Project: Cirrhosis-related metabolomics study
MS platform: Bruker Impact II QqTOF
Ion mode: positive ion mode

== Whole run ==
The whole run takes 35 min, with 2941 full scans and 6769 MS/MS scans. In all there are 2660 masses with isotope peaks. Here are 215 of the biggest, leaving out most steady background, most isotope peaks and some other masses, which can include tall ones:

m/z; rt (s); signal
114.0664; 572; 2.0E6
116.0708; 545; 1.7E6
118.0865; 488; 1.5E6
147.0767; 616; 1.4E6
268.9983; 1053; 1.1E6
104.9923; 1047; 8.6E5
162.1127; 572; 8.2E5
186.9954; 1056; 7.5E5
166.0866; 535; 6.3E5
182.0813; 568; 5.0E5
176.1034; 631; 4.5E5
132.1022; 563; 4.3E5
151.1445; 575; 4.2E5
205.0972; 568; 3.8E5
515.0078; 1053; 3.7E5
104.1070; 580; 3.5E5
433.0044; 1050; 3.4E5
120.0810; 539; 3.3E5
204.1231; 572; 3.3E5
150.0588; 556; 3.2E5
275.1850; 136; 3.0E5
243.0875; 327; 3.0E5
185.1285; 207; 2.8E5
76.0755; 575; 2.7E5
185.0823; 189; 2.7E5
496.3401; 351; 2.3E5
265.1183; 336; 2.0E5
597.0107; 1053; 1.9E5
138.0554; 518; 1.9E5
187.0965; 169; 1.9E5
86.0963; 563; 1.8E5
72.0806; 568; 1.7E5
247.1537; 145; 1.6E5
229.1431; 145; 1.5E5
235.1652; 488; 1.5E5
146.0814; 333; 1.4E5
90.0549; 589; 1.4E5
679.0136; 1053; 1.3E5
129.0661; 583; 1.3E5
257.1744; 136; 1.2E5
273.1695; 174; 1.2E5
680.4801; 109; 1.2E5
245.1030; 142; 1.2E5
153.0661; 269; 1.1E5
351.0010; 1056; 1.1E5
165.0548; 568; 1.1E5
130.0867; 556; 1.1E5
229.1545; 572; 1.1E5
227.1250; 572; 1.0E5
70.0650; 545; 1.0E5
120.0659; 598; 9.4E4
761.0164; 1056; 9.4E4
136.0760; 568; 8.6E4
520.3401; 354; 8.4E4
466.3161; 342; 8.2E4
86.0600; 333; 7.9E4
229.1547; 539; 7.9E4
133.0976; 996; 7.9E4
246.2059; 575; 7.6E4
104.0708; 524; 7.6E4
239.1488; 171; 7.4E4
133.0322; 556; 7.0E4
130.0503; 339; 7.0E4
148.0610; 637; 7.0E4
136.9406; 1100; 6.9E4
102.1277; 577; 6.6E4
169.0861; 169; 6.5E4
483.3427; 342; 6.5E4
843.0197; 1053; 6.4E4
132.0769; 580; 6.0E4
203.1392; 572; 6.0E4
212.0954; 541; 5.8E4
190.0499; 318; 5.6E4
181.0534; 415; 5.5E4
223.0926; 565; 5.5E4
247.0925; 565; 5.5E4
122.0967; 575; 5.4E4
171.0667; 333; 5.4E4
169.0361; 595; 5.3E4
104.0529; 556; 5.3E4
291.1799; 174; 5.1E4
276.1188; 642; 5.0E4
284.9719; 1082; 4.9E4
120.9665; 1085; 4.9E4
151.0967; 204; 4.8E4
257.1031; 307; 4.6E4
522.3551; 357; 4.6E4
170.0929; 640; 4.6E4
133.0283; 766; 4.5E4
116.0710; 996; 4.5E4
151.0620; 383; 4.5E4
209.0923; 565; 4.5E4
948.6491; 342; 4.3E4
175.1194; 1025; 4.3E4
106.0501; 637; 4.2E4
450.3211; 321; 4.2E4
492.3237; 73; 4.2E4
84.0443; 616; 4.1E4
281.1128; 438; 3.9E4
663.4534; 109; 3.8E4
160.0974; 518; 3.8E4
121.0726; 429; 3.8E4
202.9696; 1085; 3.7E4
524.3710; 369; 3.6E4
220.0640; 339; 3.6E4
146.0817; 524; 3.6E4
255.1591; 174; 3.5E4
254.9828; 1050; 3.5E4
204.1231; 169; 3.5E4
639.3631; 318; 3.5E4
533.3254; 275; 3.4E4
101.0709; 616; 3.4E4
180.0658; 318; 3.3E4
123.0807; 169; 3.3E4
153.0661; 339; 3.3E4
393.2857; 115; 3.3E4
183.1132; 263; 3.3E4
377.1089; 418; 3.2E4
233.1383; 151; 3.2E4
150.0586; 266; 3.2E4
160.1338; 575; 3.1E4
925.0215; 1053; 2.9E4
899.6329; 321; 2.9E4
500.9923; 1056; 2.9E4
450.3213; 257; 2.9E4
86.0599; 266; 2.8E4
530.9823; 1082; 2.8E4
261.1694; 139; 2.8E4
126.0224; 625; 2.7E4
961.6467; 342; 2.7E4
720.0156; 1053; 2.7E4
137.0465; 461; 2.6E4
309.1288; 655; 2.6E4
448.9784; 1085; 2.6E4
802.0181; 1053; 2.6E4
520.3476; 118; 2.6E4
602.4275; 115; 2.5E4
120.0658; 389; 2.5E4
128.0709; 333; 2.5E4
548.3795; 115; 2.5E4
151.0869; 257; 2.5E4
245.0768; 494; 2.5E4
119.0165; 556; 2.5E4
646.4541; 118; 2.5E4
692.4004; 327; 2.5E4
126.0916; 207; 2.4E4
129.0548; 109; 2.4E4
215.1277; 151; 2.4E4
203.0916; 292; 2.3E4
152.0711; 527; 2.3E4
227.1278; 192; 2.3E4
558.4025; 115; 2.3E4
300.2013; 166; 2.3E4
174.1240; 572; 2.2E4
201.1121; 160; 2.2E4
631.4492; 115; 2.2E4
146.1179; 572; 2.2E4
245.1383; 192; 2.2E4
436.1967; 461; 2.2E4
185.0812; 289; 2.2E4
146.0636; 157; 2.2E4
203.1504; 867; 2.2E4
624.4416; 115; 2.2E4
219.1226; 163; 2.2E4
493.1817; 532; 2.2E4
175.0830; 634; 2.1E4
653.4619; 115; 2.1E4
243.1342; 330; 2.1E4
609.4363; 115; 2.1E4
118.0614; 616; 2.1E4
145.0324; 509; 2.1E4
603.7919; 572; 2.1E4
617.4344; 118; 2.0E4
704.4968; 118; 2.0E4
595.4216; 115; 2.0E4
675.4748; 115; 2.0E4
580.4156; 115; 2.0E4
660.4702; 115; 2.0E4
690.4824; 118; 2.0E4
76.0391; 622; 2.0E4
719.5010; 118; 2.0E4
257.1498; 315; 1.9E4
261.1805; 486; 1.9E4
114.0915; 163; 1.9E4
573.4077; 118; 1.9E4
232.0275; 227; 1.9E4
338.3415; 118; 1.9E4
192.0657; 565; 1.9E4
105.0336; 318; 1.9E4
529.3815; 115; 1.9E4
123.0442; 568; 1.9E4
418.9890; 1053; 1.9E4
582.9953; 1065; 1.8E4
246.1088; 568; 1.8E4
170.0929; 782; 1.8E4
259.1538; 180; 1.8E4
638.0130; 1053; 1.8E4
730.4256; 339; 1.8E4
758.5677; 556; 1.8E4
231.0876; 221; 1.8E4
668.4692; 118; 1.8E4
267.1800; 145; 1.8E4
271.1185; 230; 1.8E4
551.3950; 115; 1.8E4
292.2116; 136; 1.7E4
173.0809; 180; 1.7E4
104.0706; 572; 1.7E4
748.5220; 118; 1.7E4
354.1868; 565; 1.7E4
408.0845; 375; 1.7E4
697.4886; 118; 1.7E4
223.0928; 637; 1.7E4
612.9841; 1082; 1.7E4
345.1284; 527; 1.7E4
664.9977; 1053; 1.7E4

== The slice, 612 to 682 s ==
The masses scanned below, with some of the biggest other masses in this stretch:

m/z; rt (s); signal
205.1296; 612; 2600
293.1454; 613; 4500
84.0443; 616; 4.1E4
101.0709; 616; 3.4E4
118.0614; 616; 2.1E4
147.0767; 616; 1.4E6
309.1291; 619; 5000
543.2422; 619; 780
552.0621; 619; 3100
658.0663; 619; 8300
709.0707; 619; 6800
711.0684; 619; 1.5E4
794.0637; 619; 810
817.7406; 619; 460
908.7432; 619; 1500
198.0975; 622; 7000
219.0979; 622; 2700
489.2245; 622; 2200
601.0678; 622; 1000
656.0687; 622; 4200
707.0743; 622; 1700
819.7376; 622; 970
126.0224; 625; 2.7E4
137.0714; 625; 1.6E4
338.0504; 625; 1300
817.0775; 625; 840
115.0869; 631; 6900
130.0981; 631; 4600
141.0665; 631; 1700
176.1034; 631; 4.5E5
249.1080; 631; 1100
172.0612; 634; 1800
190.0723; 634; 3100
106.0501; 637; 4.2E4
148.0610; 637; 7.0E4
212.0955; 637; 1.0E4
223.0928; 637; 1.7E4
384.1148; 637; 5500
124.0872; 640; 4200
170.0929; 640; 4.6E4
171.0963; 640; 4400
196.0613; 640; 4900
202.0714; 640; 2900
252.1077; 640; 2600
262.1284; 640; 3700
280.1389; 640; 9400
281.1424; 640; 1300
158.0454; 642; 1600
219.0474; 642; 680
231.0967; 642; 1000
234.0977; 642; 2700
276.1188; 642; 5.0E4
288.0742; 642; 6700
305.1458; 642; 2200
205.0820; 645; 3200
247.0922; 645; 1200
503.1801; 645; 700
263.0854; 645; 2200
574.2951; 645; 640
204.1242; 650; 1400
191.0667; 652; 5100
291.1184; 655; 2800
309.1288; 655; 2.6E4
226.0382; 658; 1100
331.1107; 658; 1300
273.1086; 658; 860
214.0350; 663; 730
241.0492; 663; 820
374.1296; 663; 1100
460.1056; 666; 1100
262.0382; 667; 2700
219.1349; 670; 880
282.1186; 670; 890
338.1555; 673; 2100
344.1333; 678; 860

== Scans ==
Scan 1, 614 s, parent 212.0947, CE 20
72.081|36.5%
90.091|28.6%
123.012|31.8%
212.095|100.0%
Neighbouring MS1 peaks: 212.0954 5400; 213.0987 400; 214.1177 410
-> Composition C7H18NO4S+; not identified further. Class: Organic sulfonic acids and derivatives.
Peak formulas, by exact mass: 212.095 precursor; 123.012 C3H7O3S+ (C4H11NO lost); 90.091 C4H12NO+; 72.081 C4H10N+

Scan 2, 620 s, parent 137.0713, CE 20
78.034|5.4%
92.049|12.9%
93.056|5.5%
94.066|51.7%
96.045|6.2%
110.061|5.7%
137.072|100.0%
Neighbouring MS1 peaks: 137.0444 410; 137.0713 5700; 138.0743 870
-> Composition C7H9N2O+; not identified further. Class: Pyridines and derivatives.
Peak formulas, by exact mass: 137.072 precursor; 110.061 C6H8NO+ (HCN lost); 96.045 C5H6NO+ (C2H3N lost); 94.066 C6H8N+ (HNCO lost); 92.049 C6H6N+ (CH3NO lost); 78.034 C5H4N+ (C2H5NO lost)

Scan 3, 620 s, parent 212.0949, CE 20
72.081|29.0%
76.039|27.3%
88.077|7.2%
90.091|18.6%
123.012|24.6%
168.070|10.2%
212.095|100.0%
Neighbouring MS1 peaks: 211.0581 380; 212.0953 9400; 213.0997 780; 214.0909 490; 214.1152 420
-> Composition C7H18NO4S+; not identified further. Class: Organic sulfonic acids and derivatives.
Peak formulas, by exact mass: 212.095 precursor; 168.070 C5H14NO3S+ (C2H4O lost); 123.012 C3H7O3S+ (C4H11NO lost); 90.091 C4H12NO+; 88.077 C4H10NO+; 76.039 C2H6NO2+; 72.081 C4H10N+

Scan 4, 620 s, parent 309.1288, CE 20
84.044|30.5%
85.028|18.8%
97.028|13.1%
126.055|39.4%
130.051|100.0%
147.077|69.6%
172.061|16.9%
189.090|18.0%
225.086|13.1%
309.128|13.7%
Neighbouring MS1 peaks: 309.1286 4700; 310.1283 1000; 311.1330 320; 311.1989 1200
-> C11H21N2O8+; most likely C11H20N2O8 as [M+H]+. No structure assigned. Class: Carboxylic acids and derivatives.
Structure candidates for C11H20N2O8 [M+H]+, most likely first: NC(=O)CCC(NCC1(O)OCC(O)C(O)C1O)C(=O)O: 0.12; NC(=O)CCC(NCC(=O)C(O)C(O)C(O)CO)C(=O)O: 0.10; NC(=O)CCC(NC(C=O)C(O)C(O)C(O)CO)C(=O)O (in silico): 0.09; NC(=O)CCC(NC1OC(CO)C(O)C(O)C1O)C(=O)O: 0.05; other: 0.64
Peak formulas, by exact mass: 309.128 precursor; 225.086 C10H13N2O4+; 189.090 C7H13N2O4+; 172.061 C7H10NO4+; 147.077 C5H11N2O3+; 130.051 C5H8NO3+; 126.055 C6H8NO2+; 97.028 C5H5O2+; 85.028 C4H5O2+; 84.044 C4H6NO+

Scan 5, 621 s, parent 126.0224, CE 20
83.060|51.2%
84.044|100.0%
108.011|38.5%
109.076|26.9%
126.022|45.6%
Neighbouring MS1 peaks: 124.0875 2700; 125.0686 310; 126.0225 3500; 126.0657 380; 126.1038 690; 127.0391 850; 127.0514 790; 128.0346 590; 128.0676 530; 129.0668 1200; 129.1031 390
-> Tentative composition C2H8NO3S+. Some main peaks are unassigned, so the spectrum may be mixed.

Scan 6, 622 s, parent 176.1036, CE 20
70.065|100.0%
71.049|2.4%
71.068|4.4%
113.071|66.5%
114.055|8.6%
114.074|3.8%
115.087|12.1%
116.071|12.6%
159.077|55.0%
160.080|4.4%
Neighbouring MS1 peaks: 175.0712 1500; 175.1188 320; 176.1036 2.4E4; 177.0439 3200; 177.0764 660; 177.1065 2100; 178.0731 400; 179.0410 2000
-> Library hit: Citrulline; C6H13N3O3; [M+H]+; NC(=O)NCCCC(N)C(=O)O. Regioisomers cannot be ruled out by MS2. Compound class: Organic acids and derivatives / Carboxylic acids and derivatives.
Peak formulas, by exact mass: 159.077 C6H11N2O3+ (NH3 lost); 116.071 C5H10NO2+ (piece *CCCC(N)C(=O)O); 115.087 C5H11N2O+ (CH3NO2 lost); 114.055 C5H8NO2+ (CH6N2O lost); 113.071 C5H9N2O+ (CH5NO2 lost); 70.065 C4H8N+

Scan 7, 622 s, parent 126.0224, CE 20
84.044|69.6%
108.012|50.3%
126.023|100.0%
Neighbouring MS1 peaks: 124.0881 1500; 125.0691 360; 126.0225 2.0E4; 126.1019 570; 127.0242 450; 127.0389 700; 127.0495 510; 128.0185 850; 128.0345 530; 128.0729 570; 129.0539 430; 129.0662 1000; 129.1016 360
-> Tentative composition C2H8NO3S+.

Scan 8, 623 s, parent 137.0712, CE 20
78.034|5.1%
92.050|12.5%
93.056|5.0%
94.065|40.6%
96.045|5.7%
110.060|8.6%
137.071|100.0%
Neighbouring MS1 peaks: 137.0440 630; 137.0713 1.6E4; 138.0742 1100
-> Composition C7H9N2O+; not identified further. Class: Pyridines and derivatives.
Peak formulas, by exact mass: 137.071 precursor; 110.060 C6H8NO+ (HCN lost); 96.045 C5H6NO+ (C2H3N lost); 94.065 C6H8N+ (HNCO lost); 92.050 C6H6N+ (CH3NO lost); 78.034 C5H4N+ (C2H5NO lost)

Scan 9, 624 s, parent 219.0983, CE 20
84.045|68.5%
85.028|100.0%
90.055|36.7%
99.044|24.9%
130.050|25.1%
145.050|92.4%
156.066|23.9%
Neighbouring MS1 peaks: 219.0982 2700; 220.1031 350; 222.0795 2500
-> C8H15N2O5+; most likely C8H14N2O5 as [M+H]+. No structure assigned. Class: Carboxylic acids and derivatives.
Structure candidates for C8H14N2O5 [M+H]+, most likely first: CC(NC(=O)CCC(N)C(=O)O)C(=O)O: 0.50; N-lactoylglutamine, CC(O)C(=O)NC(CCC(N)=O)C(=O)O: 0.06; other: 0.44
Peak formulas, by exact mass: 156.066 C7H10NO3+ (CH5NO2 lost); 145.050 C6H9O4+ (C2H6N2O lost); 130.050 C5H8NO3+ (C3H7NO2 lost); 99.044 C5H7O2+; 90.055 C3H8NO2+; 85.028 C4H5O2+; 84.045 C4H6NO+

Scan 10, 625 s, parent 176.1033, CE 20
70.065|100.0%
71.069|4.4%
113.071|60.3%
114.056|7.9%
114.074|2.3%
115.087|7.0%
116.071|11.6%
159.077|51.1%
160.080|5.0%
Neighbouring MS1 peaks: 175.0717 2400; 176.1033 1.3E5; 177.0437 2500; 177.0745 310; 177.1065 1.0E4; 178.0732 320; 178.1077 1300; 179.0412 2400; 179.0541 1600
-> Neutral formula C6H13N3O3 ([M+H]+); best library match Citrulline, SMILES NC(=O)NCCCC(N)C(=O)O. (Organic acids and derivatives > Carboxylic acids and derivatives).
Peak formulas, by exact mass: 159.077 C6H11N2O3+ (NH3 lost); 116.071 C5H10NO2+ (piece *CCCC(N)C(=O)O); 115.087 C5H11N2O+ (CH3NO2 lost); 114.056 C5H8NO2+ (CH6N2O lost); 113.071 C5H9N2O+ (CH5NO2 lost); 70.065 C4H8N+

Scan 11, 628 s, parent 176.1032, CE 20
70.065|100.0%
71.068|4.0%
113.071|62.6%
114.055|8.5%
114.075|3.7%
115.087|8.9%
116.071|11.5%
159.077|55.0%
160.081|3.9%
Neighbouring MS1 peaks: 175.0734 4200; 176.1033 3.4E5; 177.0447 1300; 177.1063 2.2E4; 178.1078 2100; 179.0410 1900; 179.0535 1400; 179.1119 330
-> Putatively Citrulline (C6H13N3O3, [M+H]+): NC(=O)NCCCC(N)C(=O)O. (Organic acids and derivatives / Carboxylic acids and derivatives).
Peak formulas, by exact mass: 159.077 C6H11N2O3+ (NH3 lost); 116.071 C5H10NO2+ (piece *CCCC(N)C(=O)O); 115.087 C5H11N2O+ (CH3NO2 lost); 114.055 C5H8NO2+ (CH6N2O lost); 113.071 C5H9N2O+ (CH5NO2 lost); 70.065 C4H8N+

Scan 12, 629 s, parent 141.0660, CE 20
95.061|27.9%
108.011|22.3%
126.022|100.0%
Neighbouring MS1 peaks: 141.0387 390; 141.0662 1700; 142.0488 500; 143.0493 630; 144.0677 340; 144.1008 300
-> Tentative composition C6H9N2O2+. Some main peaks are unassigned, so the spectrum may be mixed.

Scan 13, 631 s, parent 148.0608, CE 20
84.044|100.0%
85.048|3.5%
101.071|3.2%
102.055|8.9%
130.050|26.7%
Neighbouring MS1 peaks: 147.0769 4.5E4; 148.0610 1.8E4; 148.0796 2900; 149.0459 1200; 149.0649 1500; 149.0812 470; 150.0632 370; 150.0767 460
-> Putatively glutamic acid (C5H9NO4, [M+H]+): NC(CCC(=O)O)C(=O)O Stereochemistry is not determined. (Organic acids and derivatives > Carboxylic acids and derivatives).
Peak formulas, by exact mass: 130.050 C5H8NO3+ (H2O lost); 102.055 C4H8NO2+ (CH2O2 lost); 84.044 C4H6NO+ (CH2O2 + H2O lost)

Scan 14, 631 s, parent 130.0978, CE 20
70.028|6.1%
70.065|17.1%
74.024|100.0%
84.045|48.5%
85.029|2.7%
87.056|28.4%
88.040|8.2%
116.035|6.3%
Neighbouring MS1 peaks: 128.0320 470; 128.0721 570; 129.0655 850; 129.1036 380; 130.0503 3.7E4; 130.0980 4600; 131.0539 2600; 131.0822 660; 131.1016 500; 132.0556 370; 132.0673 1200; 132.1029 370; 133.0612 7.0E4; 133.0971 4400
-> Small ions: 87.056 C3H7N2O+, 70.065 C4H8N+, 70.028 C3H4NO+. Commonly read as 70.065 (proline immonium), though other structures fit. Formula: undetermined. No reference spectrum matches. The spectrum may be mixed.

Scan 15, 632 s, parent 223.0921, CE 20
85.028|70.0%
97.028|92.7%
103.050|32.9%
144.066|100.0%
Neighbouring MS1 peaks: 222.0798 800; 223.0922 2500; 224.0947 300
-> C7H15N2O6+; most likely C7H14N2O6 as [M+H]+. No structure assigned. Class: Organooxygen compounds.
Structure candidates for C7H14N2O6 [M+H]+, most likely first: NC(=O)NC1OC(CO)C(O)C(O)C1O: 0.39; other: 0.61
Peak formulas, by exact mass: 144.066 C6H10NO3+ (CH5NO3 lost); 103.050 C3H7N2O2+; 97.028 C5H5O2+; 85.028 C4H5O2+

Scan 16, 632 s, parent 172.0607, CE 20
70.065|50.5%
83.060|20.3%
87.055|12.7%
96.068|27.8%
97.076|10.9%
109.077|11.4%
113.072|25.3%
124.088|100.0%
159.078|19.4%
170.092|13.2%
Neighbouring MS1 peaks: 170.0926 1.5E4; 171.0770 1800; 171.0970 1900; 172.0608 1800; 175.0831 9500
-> Composition C7H10NO4+; not identified further. This ion alone may not settle the call. Some main peaks are unassigned, so the spectrum may be mixed.

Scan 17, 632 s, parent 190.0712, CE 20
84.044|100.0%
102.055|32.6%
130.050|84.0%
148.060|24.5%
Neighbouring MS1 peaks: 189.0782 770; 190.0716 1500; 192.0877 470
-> C7H12NO5+; most likely C7H11NO5 as [M+H]+. No structure assigned. Class: Carboxylic acids and derivatives.
Structure candidates for C7H11NO5 [M+H]+, most likely first: N-acetyl-dl-glutamic acid, CC(=O)NC(CCC(=O)O)C(=O)O: 0.48; other: 0.52
Peak formulas, by exact mass: 148.060 C5H10NO4+ (C2H2O lost); 130.050 C5H8NO3+ (C2H4O2 lost); 102.055 C4H8NO2+ (C3H4O3 lost); 84.044 C4H6NO+

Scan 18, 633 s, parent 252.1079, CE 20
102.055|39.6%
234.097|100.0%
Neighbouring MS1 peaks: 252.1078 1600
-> Tentative composition C9H18NO7+. This scan alone may not settle the call.
Structure candidates for C9H17NO7 [M+H]+, most likely first: N-(1-deoxy-fructopyranos-1-yl)-alanine betaine, CC(NCC1(O)OCC(O)C(O)C1O)C(=O)O: 0.24; N-(1-Deoxy-1-fructosyl)alanine, CC(NCC1(O)OC(CO)C(O)C1O)C(=O)O: 0.13; other: 0.63
Peak formulas, by exact mass: 234.097 C9H16NO6+ (H2O lost); 102.055 C4H8NO2+

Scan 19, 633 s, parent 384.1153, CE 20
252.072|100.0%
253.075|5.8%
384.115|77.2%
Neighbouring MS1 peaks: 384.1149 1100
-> Tentatively S-N6-succinyladenosine, O=C(O)CC(Nc1ncnc2c1ncn2C1OC(CO)C(O)C1O)C(=O)O or a related isomer (C14H17N5O8, [M+H]+). This scan alone may not settle the call.
Structure candidates for C14H17N5O8 [M+H]+, most likely first: S-N6-succinyladenosine, O=C(O)CC(Nc1ncnc2c1ncn2C1OC(CO)C(O)C1O)C(=O)O: 0.14; other: 0.86

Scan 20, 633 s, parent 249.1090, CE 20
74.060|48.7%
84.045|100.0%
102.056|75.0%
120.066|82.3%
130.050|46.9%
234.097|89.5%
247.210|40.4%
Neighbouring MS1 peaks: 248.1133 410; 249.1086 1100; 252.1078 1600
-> [M+H]+ of C9H16N2O6, probably gamma-glutamylthreonine, CC(O)C(NC(=O)CCC(N)C(=O)O)C(=O)O. Class: Carboxylic acids and derivatives.
Structure candidates for C9H16N2O6 [M+H]+, most likely first: gamma-glutamylthreonine, CC(O)C(NC(=O)CCC(N)C(=O)O)C(=O)O: 0.73; other: 0.27
Peak formulas, by exact mass: 130.050 C5H8NO3+ (piece *C(=O)CCC(N)C(=O)O); 120.066 C4H10NO3+ (piece *NC(C(=O)O)C(C)O); 102.056 C4H8NO2+ (piece *CCC(N)C(=O)O); 84.045 C4H6NO+; 74.060 C3H8NO+

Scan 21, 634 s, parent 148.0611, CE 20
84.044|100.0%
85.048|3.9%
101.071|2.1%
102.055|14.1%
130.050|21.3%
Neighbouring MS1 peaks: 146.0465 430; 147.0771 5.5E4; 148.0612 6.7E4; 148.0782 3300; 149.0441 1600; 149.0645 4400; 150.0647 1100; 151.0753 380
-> [M+H]+ of glutamic acid (C5H9NO4); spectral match. NC(CCC(=O)O)C(=O)O. Belongs to Organic acids and derivatives / Carboxylic acids and derivatives.
Peak formulas, by exact mass: 130.050 C5H8NO3+ (H2O lost); 102.055 C4H8NO2+ (CH2O2 lost); 84.044 C4H6NO+ (CH2O2 + H2O lost)

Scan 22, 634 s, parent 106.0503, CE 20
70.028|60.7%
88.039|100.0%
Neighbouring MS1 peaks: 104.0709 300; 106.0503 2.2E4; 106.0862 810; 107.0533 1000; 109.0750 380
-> [M+H]+ of C3H7NO3, probably SERINE, NC(CO)C(=O)O. Class: Carboxylic acids and derivatives.
Structure candidates for C3H7NO3 [M+H]+, most likely first: SERINE, NC(CO)C(=O)O: 0.75; other: 0.25
Peak formulas, by exact mass: 88.039 C3H6NO2+ (H2O lost); 70.028 C3H4NO+ (2 H2O lost)

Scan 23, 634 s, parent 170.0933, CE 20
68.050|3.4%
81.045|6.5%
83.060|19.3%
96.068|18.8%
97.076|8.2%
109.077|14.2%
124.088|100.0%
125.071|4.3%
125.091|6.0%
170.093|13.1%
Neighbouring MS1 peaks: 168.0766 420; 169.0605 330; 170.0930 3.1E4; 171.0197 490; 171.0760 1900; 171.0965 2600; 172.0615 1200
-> C7H11N3O2, seen as [M+H]+. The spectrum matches 1-Methyl-L-histidine, Cn1cnc(CC(N)C(=O)O)c1 (MSI level 2). Ambiguous: alpha-Methylhistidine (CC(N)(Cc1c[nH]cn1)C(=O)O) fits too. Belongs to Organic acids and derivatives / Carboxylic acids and derivatives.
Peak formulas, by exact mass: 170.093 precursor; 125.071 C6H9N2O+ (CH3NO lost); 124.088 C6H10N3+ (CH2O2 lost); 109.077 C6H9N2+ (CH3NO2 lost); 97.076 C5H9N2+ (C2H3NO2 lost); 83.060 C4H7N2+ (C3H5NO2 lost); 81.045 C4H5N2+ (C3H7NO2 lost); 68.050 C4H6N+

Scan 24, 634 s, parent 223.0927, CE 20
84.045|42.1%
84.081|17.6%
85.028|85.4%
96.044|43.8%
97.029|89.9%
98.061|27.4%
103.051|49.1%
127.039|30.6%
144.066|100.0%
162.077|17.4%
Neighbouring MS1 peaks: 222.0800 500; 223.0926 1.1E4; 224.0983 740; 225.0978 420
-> C7H15N2O6+; most likely C7H14N2O6 as [M+H]+. No structure assigned. Class: Organooxygen compounds.
Structure candidates for C7H14N2O6 [M+H]+, most likely first: NC(=O)NC1OC(CO)C(O)C(O)C1O: 0.38; other: 0.62
Peak formulas, by exact mass: 162.077 C6H12NO4+ (CH3NO2 lost); 144.066 C6H10NO3+ (CH5NO3 lost); 127.039 C6H7O3+; 103.051 C3H7N2O2+; 98.061 C5H8NO+; 97.029 C5H5O2+; 96.044 C5H6NO+; 85.028 C4H5O2+; 84.081 C5H10N+; 84.045 C4H6NO+

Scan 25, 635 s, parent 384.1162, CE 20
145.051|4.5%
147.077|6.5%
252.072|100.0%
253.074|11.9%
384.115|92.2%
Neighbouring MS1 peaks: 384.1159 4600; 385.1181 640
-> [M+H]+ of C14H17N5O8; probably S-N6-succinyladenosine, O=C(O)CC(Nc1ncnc2c1ncn2C1OC(CO)C(O)C1O)C(=O)O or a near isomer.
Structure candidates for C14H17N5O8 [M+H]+, most likely first: S-N6-succinyladenosine, O=C(O)CC(Nc1ncnc2c1ncn2C1OC(CO)C(O)C1O)C(=O)O: 0.22; other: 0.78
Peak formulas, by exact mass: 384.115 precursor; 147.077 C5H11N2O3+

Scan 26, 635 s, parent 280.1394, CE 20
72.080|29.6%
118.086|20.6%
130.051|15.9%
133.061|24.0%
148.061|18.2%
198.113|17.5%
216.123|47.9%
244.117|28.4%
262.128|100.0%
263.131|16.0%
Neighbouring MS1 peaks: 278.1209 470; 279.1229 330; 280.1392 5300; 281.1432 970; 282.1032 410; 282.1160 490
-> C11H22NO7+; most likely C11H21NO7 as [M+H]+. No structure assigned. Class: Carboxylic acids and derivatives.
Structure candidates for C11H21NO7 [M+H]+, most likely first: N-(1-Deoxy-1-fructosyl)valine, CC(C)C(NCC1(O)OC(CO)C(O)C1O)C(=O)O: 0.15; CC(C)C(NCC(=O)C(O)C(O)C(O)CO)C(=O)O: 0.08; N-(1-deoxy-fructopyranos-1-yl)-valine betaine, CC(C)C(NCC1(O)OCC(O)C(O)C1O)C(=O)O: 0.07; other: 0.70
Peak formulas, by exact mass: 262.128 C11H20NO6+ (H2O lost); 244.117 C11H18NO5+ (2 H2O lost); 216.123 C10H18NO4+ (CH2O2 + H2O lost); 198.113 C10H16NO3+; 148.061 C5H10NO4+; 130.051 C5H8NO3+; 118.086 C5H12NO2+; 72.080 C4H10N+

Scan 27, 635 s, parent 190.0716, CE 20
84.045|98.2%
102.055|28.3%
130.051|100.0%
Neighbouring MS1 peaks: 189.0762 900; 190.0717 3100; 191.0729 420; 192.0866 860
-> C7H12NO5+; most likely C7H11NO5 as [M+H]+. No structure assigned. Class: Carboxylic acids and derivatives.
Structure candidates for C7H11NO5 [M+H]+, most likely first: N-acetyl-dl-glutamic acid, CC(=O)NC(CCC(=O)O)C(=O)O: 0.48; other: 0.52
Peak formulas, by exact mass: 130.051 C5H8NO3+ (C2H4O2 lost); 102.055 C4H8NO2+ (C3H4O3 lost); 84.045 C4H6NO+

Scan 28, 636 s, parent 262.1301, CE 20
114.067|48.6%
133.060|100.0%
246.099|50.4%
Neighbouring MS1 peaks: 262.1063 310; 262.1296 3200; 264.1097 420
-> Elutes with scan 26, whose fragments include this mass, so it may be a piece broken off in the ion source. Without that clue: Composition C11H20NO6+; not identified further. This ion alone may not settle the call. Some main peaks are unassigned, so the spectrum may be mixed.

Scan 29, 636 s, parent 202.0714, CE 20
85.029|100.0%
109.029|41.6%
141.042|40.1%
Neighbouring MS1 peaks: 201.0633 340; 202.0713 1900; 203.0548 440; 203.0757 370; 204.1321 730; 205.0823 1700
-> Tentative composition C8H12NO5+.
Peak formulas, by exact mass: 109.029 C6H5O2+ (C2H7NO3 lost); 85.029 C4H5O2+

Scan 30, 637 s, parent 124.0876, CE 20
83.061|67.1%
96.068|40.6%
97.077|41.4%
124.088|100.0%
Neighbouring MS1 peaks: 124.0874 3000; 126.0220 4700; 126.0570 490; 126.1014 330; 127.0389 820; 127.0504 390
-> Elutes with scan 23, whose fragments include this mass, so it may be a piece broken off in the ion source. From this scan alone: Composition C6H10N3+; not identified further. May be an in-source fragment.
Peak formulas, by exact mass: 124.088 precursor; 97.077 C5H9N2+ (HCN lost); 83.061 C4H7N2+ (C2H3N lost)

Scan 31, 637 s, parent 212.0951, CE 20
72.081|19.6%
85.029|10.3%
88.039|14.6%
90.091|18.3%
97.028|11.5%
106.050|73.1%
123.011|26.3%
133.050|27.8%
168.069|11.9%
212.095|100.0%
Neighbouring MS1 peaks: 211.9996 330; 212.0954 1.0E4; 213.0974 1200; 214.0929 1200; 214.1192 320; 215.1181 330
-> Tentatively C[N+](C)(CCO)CCCS(=O)(=O)[O-] (C7H17NO4S, [M+H]+).
Structure candidates for C7H17NO4S [M+H]+, most likely first: C[N+](C)(CCO)CCCS(=O)(=O)[O-]: 0.61; other: 0.39
Peak formulas, by exact mass: 212.095 precursor; 168.069 C5H14NO3S+ (C2H4O lost); 133.050 C5H9O4+; 123.011 C3H7O3S+ (C4H11NO lost); 106.050 C3H8NO3+; 97.028 C5H5O2+; 90.091 C4H12NO+; 88.039 C3H6NO2+; 85.029 C4H5O2+; 72.081 C4H10N+

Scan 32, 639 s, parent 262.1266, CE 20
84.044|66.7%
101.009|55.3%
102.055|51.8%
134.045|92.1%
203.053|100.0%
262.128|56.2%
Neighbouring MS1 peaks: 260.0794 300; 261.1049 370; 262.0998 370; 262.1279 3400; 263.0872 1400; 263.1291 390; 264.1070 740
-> Appears at about the same time as scan 26, whose fragments include this mass, so it may be a piece formed before the scan. Going by this scan only: Tentative composition C11H20NO6+. Class: Carboxylic acids and derivatives. This scan alone may not settle the call.
Peak formulas, by exact mass: 262.128 precursor; 134.045 C4H8NO4+; 102.055 C4H8NO2+; 84.044 C4H6NO+

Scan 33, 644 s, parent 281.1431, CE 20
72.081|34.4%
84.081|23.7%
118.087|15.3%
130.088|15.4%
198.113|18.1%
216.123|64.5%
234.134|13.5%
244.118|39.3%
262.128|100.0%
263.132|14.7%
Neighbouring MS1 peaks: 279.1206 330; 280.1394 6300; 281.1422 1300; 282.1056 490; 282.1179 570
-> Tentative composition C11H22NO7+. The selected precursor is its M+1 isotope peak.

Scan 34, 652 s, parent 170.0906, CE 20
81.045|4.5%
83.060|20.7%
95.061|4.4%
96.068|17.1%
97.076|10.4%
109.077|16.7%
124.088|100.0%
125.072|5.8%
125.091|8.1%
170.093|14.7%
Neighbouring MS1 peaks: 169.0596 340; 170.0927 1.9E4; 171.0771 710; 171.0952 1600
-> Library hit: 1-Methyl-L-histidine; C7H11N3O2; [M+H]+; Cn1cnc(CC(N)C(=O)O)c1. Ambiguous: alpha-Methylhistidine (CC(N)(Cc1c[nH]cn1)C(=O)O) fits too. Class: Organic acids and derivatives / Carboxylic acids and derivatives.
Peak formulas, by exact mass: 170.093 precursor; 125.072 C6H9N2O+ (CH3NO lost); 124.088 C6H10N3+ (CH2O2 lost); 109.077 C6H9N2+ (CH3NO2 lost); 97.076 C5H9N2+ (C2H3NO2 lost); 95.061 C5H7N2+ (C2H5NO2 lost); 83.060 C4H7N2+ (C3H5NO2 lost); 81.045 C4H5N2+ (C3H7NO2 lost)

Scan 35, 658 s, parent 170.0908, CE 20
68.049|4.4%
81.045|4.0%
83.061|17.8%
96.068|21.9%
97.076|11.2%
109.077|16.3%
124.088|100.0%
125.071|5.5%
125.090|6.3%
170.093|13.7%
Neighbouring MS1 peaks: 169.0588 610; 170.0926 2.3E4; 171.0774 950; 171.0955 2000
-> C7H11N3O2, seen as [M+H]+. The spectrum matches 1-Methyl-L-histidine, Cn1cnc(CC(N)C(=O)O)c1 (MSI level 2). Could also be alpha-Methylhistidine (CC(N)(Cc1c[nH]cn1)C(=O)O). (Organic acids and derivatives / Carboxylic acids and derivatives).
Peak formulas, by exact mass: 170.093 precursor; 125.071 C6H9N2O+ (CH3NO lost); 124.088 C6H10N3+ (CH2O2 lost); 109.077 C6H9N2+ (CH3NO2 lost); 97.076 C5H9N2+ (C2H3NO2 lost); 83.061 C4H7N2+ (C3H5NO2 lost); 81.045 C4H5N2+ (C3H7NO2 lost); 68.049 C4H6N+

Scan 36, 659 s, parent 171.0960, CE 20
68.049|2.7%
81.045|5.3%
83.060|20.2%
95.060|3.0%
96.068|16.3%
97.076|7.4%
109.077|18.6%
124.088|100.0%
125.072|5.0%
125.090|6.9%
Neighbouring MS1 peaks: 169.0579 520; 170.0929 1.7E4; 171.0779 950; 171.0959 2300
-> [M+H]+ of C7H11N3O2, probably 1-Methyl-L-histidine, Cn1cnc(CC(N)C(=O)O)c1. Class: Carboxylic acids and derivatives. The selected precursor is its M+1 isotope peak.

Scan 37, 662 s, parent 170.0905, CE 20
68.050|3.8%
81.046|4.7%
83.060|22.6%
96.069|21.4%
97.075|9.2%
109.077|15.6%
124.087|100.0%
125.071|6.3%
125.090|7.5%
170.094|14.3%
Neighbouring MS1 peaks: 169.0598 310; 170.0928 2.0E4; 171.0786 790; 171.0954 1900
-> Putatively 1-Methyl-L-histidine (C7H11N3O2, [M+H]+): Cn1cnc(CC(N)C(=O)O)c1 The spectrum does not separate it from alpha-Methylhistidine (CC(N)(Cc1c[nH]cn1)C(=O)O). Belongs to Organic acids and derivatives / Carboxylic acids and derivatives.
Peak formulas, by exact mass: 170.094 precursor; 125.071 C6H9N2O+ (CH3NO lost); 124.087 C6H10N3+ (CH2O2 lost); 109.077 C6H9N2+ (CH3NO2 lost); 97.075 C5H9N2+ (C2H3NO2 lost); 83.060 C4H7N2+ (C3H5NO2 lost); 81.046 C4H5N2+ (C3H7NO2 lost); 68.050 C4H6N+

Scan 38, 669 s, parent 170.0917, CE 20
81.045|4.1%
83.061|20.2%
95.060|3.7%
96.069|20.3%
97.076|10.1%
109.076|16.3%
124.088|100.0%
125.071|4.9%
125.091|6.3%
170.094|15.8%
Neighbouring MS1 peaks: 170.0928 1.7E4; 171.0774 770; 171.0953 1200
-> 1-Methyl-L-histidine, C7H11N3O2, [M+H]+, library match (level 2). SMILES OC(=O)C(N)Cc1cn(C)cn1 Could also be alpha-Methylhistidine (CC(N)(Cc1c[nH]cn1)C(=O)O). Class: Organic acids and derivatives / Carboxylic acids and derivatives.
Peak formulas, by exact mass: 170.094 precursor; 125.071 C6H9N2O+ (CH3NO lost); 124.088 C6H10N3+ (CH2O2 lost); 109.076 C6H9N2+ (CH3NO2 lost); 97.076 C5H9N2+ (C2H3NO2 lost); 95.060 C5H7N2+ (C2H5NO2 lost); 83.061 C4H7N2+ (C3H5NO2 lost); 81.045 C4H5N2+ (C3H7NO2 lost)

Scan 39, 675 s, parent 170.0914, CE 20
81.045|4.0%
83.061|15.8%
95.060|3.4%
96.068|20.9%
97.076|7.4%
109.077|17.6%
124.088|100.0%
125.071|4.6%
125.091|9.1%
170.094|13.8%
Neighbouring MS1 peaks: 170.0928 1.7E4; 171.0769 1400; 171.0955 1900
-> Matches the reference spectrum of 1-Methyl-L-histidine. Formula C7H11N3O2, ion [M+H]+, structure Cn1cnc(CC(N)C(=O)O)c1. Ambiguous: alpha-Methylhistidine (CC(N)(Cc1c[nH]cn1)C(=O)O) fits too. Class: Organic acids and derivatives > Carboxylic acids and derivatives.
Peak formulas, by exact mass: 170.094 precursor; 125.071 C6H9N2O+ (CH3NO lost); 124.088 C6H10N3+ (CH2O2 lost); 109.077 C6H9N2+ (CH3NO2 lost); 97.076 C5H9N2+ (C2H3NO2 lost); 95.060 C5H7N2+ (C2H5NO2 lost); 83.061 C4H7N2+ (C3H5NO2 lost); 81.045 C4H5N2+ (C3H7NO2 lost)

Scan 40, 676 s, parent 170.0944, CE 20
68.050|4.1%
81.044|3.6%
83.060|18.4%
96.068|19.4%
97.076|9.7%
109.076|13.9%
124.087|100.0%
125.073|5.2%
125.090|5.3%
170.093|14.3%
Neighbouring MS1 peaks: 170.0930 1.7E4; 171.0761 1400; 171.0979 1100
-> [M+H]+ of C7H11N3O2, probably 1-Methyl-L-histidine, Cn1cnc(CC(N)C(=O)O)c1. Class: Carboxylic acids and derivatives. This scan alone may not settle the call.
Structure candidates for C7H11N3O2 [M+H]+, most likely first: 1-Methyl-L-histidine, Cn1cnc(CC(N)C(=O)O)c1: 0.82; other: 0.18
Peak formulas, by exact mass: 170.093 precursor; 125.073 C6H9N2O+ (CH3NO lost); 124.087 C6H10N3+ (CH2O2 lost); 109.076 C6H9N2+ (CH3NO2 lost); 97.076 C5H9N2+ (piece *Cc1cn(C)cn1); 83.060 C4H7N2+ (piece *c1cn(C)cn1); 68.050 C4H6N+

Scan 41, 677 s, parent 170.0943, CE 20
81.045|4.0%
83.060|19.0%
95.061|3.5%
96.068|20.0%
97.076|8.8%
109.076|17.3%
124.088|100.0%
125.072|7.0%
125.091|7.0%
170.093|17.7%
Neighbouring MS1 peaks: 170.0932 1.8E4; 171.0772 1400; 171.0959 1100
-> Level 2: 1-Methyl-L-histidine | C7H11N3O2 | [M+H]+ | Cn1cnc(CC(N)C(=O)O)c1 Ambiguous: alpha-Methylhistidine (CC(N)(Cc1c[nH]cn1)C(=O)O) fits too. Compound class: Carboxylic acids and derivatives.
Peak formulas, by exact mass: 170.093 precursor; 125.072 C6H9N2O+ (CH3NO lost); 124.088 C6H10N3+ (CH2O2 lost); 109.076 C6H9N2+ (CH3NO2 lost); 97.076 C5H9N2+ (C2H3NO2 lost); 95.061 C5H7N2+ (C2H5NO2 lost); 83.060 C4H7N2+ (C3H5NO2 lost); 81.045 C4H5N2+ (C3H7NO2 lost)

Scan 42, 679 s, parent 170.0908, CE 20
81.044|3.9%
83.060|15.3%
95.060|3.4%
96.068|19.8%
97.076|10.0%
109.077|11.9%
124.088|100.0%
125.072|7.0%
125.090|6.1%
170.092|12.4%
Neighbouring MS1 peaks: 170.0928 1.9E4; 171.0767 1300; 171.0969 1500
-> Neutral formula C7H11N3O2 ([M+H]+); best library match 1-Methyl-L-histidine, SMILES Cn1cnc(CC(N)C(=O)O)c1. Alternative with the same formula: alpha-Methylhistidine (CC(N)(Cc1c[nH]cn1)C(=O)O). (Carboxylic acids and derivatives).
Peak formulas, by exact mass: 170.092 precursor; 125.072 C6H9N2O+ (CH3NO lost); 124.088 C6H10N3+ (CH2O2 lost); 109.077 C6H9N2+ (CH3NO2 lost); 97.076 C5H9N2+ (C2H3NO2 lost); 95.060 C5H7N2+ (C2H5NO2 lost); 83.060 C4H7N2+ (C3H5NO2 lost); 81.044 C4H5N2+ (C3H7NO2 lost)

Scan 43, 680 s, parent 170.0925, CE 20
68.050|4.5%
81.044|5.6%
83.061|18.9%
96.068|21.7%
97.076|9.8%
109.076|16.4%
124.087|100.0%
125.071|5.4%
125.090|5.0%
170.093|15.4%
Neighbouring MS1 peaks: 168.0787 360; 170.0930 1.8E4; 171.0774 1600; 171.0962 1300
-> Neutral formula C7H11N3O2 ([M+H]+); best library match 1-Methyl-L-histidine, SMILES Cn1cnc(CC(N)C(=O)O)c1. Could also be alpha-Methylhistidine (CC(N)(Cc1c[nH]cn1)C(=O)O). Belongs to Organic acids and derivatives > Carboxylic acids and derivatives.
Peak formulas, by exact mass: 170.093 precursor; 125.071 C6H9N2O+ (CH3NO lost); 124.087 C6H10N3+ (CH2O2 lost); 109.076 C6H9N2+ (CH3NO2 lost); 97.076 C5H9N2+ (C2H3NO2 lost); 83.061 C4H7N2+ (C3H5NO2 lost); 81.044 C4H5N2+ (C3H7NO2 lost); 68.050 C4H6N+

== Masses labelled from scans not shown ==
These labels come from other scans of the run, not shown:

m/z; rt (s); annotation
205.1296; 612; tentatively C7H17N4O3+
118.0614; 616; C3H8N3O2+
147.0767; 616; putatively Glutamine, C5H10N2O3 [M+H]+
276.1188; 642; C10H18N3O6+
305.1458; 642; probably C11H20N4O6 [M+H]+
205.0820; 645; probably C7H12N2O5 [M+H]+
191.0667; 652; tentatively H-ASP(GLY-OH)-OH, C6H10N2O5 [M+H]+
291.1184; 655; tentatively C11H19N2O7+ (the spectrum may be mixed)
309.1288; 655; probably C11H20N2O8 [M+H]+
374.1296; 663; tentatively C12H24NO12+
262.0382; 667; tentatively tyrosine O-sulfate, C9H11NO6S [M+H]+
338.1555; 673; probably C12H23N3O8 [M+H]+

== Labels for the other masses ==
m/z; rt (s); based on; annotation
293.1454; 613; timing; probably [2M+H]+ of the molecule that gives 147.0767 (putatively Glutamine)
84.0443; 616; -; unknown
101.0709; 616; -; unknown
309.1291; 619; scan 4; probably C11H20N2O8 [M+H]+
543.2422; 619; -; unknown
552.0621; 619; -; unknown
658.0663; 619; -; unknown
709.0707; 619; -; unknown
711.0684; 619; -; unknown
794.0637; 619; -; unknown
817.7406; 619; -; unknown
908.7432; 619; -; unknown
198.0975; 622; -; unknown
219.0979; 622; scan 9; probably C8H14N2O5 [M+H]+
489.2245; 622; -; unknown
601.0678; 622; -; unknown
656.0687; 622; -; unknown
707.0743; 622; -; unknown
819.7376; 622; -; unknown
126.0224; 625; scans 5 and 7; tentatively C2H8NO3S+ (the spectrum may be mixed)
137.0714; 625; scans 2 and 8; C7H9N2O+
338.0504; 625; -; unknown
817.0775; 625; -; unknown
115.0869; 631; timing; probably an in-source fragment of the molecule that gives 176.1034 (putatively Citrulline)
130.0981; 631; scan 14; unknown
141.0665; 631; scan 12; tentatively C6H9N2O2+ (the spectrum may be mixed)
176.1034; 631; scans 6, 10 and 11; putatively Citrulline, C6H13N3O3 [M+H]+
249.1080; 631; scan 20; likely gamma-glutamylthreonine, C9H16N2O6 [M+H]+
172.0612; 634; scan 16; probably C7H10NO4+ (the spectrum may be mixed)
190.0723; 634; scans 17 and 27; probably C7H11NO5 [M+H]+
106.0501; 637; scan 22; likely SERINE, C3H7NO3 [M+H]+
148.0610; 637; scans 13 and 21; putatively glutamic acid, C5H9NO4 [M+H]+
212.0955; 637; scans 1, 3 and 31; tentatively C[N+](C)(CCO)CCCS(=O)(=O)[O-], C7H17NO4S [M+H]+, usually a lab contaminant
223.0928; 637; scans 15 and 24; probably C7H14N2O6 [M+H]+
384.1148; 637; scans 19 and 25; likely S-N6-succinyladenosine or an isomer, C14H17N5O8 [M+H]+
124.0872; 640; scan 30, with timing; C6H10N3+, probably an in-source fragment of the molecule that gives 170.0929 (putatively 1-Methyl-L-histidine or an isomer)
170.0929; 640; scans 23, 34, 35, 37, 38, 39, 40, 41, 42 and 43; putatively 1-Methyl-L-histidine or an isomer, C7H11N3O2 [M+H]+
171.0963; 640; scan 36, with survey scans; probably an isotope peak of 170.0929
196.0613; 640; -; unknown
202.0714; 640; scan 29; tentatively C8H12NO5+
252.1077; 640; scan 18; tentatively C9H18NO7+
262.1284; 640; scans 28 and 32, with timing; C11H20NO6+, probably an in-source fragment of the molecule that gives 280.1389 (C11H21NO7)
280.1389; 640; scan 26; probably C11H21NO7 [M+H]+
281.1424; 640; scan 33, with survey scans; probably an isotope peak of 280.1389
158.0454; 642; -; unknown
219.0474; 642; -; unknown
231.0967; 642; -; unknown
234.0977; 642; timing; probably an in-source fragment of the molecule that gives 252.1077 (tentatively C9H18NO7+)
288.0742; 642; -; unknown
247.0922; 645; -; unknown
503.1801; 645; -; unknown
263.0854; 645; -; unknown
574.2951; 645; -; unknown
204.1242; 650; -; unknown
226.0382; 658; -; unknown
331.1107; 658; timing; probably [M+Na]+ of the molecule that gives 309.1288 (C11H20N2O8)
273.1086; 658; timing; probably [M+H-2H2O]+ of the molecule that gives 309.1288 (C11H20N2O8)
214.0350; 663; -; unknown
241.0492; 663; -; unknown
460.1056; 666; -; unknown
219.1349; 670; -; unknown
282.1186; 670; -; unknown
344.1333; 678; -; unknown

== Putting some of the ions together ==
- At 616 s, 2 masses probably come from one molecule, putatively Glutamine (C5H10N2O3): 147.0767 [M+H]+ and 293.1454 [2M+H]+.
- At 631 s, 2 masses probably come from one molecule, putatively Citrulline (C6H13N3O3): 176.1034 [M+H]+ and 115.0869 fragment.
- At 640 s, 2 masses probably come from one molecule, putatively 1-Methyl-L-histidine or an isomer (C7H11N3O2): 170.0929 [M+H]+ and 124.0872 fragment.
- At 640 s, 2 masses probably come from one molecule, C11H21NO7: 280.1389 [M+H]+ and 262.1284 fragment.
- At 655 s, 3 masses probably come from one molecule, C11H20N2O8: 309.1288 [M+H]+, 331.1107 [M+Na]+ and 273.1086 [M+H-2H2O]+.